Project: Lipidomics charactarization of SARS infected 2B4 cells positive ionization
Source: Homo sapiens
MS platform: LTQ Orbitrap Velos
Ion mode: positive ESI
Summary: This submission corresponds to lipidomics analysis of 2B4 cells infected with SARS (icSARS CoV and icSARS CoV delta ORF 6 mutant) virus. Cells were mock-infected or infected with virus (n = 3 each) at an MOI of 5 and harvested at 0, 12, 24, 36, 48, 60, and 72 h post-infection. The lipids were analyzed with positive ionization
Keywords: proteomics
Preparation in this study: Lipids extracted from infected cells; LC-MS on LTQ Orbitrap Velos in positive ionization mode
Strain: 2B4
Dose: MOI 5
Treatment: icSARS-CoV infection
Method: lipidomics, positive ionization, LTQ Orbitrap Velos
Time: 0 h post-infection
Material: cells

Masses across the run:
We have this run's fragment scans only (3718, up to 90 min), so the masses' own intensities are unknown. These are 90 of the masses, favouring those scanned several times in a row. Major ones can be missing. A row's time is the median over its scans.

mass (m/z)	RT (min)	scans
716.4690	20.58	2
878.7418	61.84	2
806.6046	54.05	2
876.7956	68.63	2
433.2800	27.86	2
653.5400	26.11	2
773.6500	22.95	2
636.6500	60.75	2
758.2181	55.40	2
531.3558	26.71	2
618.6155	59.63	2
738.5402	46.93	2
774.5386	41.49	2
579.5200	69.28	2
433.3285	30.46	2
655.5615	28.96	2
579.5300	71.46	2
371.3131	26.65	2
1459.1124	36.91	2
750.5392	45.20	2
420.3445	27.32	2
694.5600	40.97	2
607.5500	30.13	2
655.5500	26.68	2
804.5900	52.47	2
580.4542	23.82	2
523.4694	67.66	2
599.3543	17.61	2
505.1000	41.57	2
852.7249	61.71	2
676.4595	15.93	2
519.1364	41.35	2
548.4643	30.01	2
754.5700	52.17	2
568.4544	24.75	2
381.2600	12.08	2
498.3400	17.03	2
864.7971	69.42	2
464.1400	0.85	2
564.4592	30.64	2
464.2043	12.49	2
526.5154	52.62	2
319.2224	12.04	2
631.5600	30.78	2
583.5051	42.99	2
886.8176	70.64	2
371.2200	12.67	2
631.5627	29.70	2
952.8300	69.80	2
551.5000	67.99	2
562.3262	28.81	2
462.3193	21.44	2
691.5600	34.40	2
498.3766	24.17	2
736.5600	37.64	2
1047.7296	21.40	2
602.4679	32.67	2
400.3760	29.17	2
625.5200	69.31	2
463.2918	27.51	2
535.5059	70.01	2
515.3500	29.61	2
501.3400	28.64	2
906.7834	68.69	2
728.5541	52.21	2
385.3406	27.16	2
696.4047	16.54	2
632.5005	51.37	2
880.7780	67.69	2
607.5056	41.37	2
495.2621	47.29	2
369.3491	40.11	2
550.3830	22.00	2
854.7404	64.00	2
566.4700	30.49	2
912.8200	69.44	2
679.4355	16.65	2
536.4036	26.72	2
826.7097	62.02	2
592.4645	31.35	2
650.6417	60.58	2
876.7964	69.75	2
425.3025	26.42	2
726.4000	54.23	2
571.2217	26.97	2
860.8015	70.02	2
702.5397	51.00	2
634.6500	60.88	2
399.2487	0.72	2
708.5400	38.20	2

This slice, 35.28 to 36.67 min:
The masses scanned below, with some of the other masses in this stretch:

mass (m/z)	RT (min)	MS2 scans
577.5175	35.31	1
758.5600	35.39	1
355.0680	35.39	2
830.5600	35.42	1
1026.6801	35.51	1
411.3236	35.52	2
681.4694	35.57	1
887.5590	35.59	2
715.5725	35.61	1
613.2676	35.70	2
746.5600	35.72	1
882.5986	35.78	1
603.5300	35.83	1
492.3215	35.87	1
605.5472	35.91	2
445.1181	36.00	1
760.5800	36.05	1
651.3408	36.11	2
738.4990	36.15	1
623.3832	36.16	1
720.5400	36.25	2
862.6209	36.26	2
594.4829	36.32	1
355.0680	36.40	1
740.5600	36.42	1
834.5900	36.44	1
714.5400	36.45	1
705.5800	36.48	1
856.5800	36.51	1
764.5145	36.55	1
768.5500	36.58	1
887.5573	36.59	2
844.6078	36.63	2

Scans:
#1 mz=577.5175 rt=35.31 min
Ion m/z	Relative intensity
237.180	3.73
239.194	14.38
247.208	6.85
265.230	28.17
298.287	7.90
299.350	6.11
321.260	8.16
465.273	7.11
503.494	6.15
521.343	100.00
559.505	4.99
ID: Best ion formula, uncertain: C37H69O4+. A better scan would help confirm this. Some main peaks are unassigned, so the spectrum may be mixed.

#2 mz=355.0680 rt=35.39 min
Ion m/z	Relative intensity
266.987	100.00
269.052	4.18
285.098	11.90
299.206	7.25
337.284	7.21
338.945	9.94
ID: Reads as siloxane background ion. A better scan would help confirm this. (p = 0.93)

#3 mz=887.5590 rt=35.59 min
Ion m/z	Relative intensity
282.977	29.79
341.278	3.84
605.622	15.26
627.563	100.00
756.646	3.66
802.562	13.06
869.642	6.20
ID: Best ion formula, uncertain: C47H84O13P+. A better scan would help confirm this.

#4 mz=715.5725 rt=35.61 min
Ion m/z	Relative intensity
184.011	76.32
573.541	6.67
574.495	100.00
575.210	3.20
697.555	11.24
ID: Tentative formulas, best first: C40H80N2O6P+, score 0.16.

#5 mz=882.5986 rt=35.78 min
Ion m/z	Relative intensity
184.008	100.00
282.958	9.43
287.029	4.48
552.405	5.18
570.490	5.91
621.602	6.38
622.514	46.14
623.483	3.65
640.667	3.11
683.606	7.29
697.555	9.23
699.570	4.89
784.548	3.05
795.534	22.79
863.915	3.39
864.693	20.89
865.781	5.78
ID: Best ion formula, uncertain: C52H85NO8P+. A better scan would help confirm this.

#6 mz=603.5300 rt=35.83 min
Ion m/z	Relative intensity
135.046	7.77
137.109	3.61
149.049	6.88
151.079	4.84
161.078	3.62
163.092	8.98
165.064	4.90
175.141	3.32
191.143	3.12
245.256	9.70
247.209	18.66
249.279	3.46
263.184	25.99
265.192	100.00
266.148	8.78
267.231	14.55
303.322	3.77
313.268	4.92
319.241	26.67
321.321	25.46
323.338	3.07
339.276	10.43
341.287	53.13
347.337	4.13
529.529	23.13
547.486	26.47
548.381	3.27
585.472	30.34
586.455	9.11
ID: Best ion formula, uncertain: C39H71O4+. A better scan would help confirm this. Some main peaks are unassigned, so the spectrum may be mixed.

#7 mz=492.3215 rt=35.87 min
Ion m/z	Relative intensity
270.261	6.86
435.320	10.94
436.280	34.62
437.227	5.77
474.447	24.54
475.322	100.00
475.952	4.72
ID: Best ion formula, uncertain: C28H47NO4P+. This ion alone may not settle the call.

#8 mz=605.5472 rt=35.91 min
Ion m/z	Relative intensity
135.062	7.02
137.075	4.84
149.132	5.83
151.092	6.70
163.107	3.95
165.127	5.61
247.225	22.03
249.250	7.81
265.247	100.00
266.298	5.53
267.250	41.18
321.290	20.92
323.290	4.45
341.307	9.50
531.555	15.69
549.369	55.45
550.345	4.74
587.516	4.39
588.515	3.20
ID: Best ion formula, uncertain: C39H73O4+.

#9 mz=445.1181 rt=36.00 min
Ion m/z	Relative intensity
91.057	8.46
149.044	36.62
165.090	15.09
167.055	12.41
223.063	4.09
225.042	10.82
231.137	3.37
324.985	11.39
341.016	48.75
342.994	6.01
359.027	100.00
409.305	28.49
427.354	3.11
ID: Reads as siloxane background ion. (p = 0.95)

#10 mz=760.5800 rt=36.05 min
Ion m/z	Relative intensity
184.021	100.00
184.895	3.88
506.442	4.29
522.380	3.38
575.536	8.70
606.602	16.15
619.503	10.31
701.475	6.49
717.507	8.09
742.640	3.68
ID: Best ion formula, uncertain: C42H83NO8P+.

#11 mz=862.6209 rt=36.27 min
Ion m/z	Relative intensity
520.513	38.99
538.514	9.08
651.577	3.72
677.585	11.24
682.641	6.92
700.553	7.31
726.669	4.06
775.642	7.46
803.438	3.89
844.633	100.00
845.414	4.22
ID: Best ion formula, uncertain: C46H88NO13+. A better scan would help confirm this. Some main peaks are unassigned, so the spectrum may be mixed.

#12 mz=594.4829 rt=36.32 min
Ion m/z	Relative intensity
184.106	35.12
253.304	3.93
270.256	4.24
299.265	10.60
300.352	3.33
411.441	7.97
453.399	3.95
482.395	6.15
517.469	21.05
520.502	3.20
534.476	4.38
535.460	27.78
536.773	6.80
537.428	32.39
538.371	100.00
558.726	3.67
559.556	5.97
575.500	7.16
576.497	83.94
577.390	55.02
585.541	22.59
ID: The ion is C32H69NO6P+. A better scan would help confirm this. Some main peaks are unassigned, so the spectrum may be mixed.

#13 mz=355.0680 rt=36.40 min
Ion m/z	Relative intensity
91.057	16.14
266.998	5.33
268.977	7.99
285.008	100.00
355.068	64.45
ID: Reads as siloxane background ion. (p = 0.95)

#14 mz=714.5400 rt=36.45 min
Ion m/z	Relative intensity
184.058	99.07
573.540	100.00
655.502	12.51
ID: Best ion formula, uncertain: C40H77NO7P+.

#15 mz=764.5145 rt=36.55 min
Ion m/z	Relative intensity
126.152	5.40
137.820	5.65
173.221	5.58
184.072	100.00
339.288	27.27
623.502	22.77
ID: Best ion formula, uncertain: C43H75NO8P+. (p = 0.82). Class: Glycerophospholipids.
Fragment ions:
- m/z 184.072 C5H15NO4P+
- m/z 339.288 C21H39O3+
- m/z 623.502 C41H67O4+ loss of C2H8NO4P

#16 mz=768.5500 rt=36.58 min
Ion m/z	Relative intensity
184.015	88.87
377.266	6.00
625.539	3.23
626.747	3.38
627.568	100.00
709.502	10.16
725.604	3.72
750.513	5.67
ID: Best ion formula, uncertain: C43H79NO8P+. A better scan would help confirm this. (p = 0.88).
Fragment ions:
- m/z 184.015 C7H7NO3P+
- m/z 377.266 C23H37O4+
- m/z 627.568 C42H75O3+ loss of CH4NO5P
- m/z 709.502 C40H72NO7P+•

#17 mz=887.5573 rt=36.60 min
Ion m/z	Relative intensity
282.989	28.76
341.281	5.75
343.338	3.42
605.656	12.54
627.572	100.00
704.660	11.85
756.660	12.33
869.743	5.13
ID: The ion is C45H85NaO13P+. A better scan would help confirm this.

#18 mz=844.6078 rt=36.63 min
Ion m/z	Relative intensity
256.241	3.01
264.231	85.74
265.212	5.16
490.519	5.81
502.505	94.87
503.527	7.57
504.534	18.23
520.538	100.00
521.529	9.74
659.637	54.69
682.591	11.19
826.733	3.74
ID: The ion is C46H86NO12+. A better scan would help confirm this.

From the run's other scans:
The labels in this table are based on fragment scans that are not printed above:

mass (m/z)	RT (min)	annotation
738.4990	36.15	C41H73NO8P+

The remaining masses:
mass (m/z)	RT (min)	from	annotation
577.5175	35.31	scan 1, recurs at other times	tentatively C37H69O4+ (the spectrum may be mixed) (perhaps background, or a peak's tail)
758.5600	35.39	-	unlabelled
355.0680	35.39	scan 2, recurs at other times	probably a siloxane background ion (perhaps background, or a peak's tail)
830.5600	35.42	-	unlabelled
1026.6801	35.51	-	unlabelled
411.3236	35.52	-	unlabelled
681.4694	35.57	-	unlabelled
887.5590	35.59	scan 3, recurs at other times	tentatively C47H84O13P+ (perhaps background, or a peak's tail)
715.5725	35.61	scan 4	unlabelled
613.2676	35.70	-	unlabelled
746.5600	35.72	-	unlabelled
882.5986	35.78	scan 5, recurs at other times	tentatively C52H85NO8P+ (perhaps background, or a peak's tail)
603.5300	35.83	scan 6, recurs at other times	tentatively C39H71O4+ (the spectrum may be mixed) (perhaps background, or a peak's tail)
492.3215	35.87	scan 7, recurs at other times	tentatively C28H47NO4P+ (perhaps background, or a peak's tail)
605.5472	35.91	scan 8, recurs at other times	tentatively C39H73O4+ (perhaps background, or a peak's tail)
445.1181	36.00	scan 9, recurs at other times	probably a siloxane background ion (perhaps background, or a peak's tail)
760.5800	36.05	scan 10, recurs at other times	tentatively C42H83NO8P+ (perhaps background, or a peak's tail)
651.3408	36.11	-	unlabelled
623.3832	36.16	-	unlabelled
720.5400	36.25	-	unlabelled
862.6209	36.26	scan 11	tentatively C46H88NO13+ (the spectrum may be mixed)
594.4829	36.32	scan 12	probably C32H69NO6P+ (the spectrum may be mixed)
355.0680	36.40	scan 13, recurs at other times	probably a siloxane background ion (perhaps background, or a peak's tail)
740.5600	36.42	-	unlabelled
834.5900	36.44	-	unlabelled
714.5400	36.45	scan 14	tentatively C40H77NO7P+
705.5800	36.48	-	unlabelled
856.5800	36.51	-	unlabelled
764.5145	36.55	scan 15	tentatively C43H75NO8P+
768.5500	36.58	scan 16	tentatively C43H79NO8P+
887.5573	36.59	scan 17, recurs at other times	probably C45H85NaO13P+ (perhaps background, or a peak's tail)
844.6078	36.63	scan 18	probably C46H86NO12+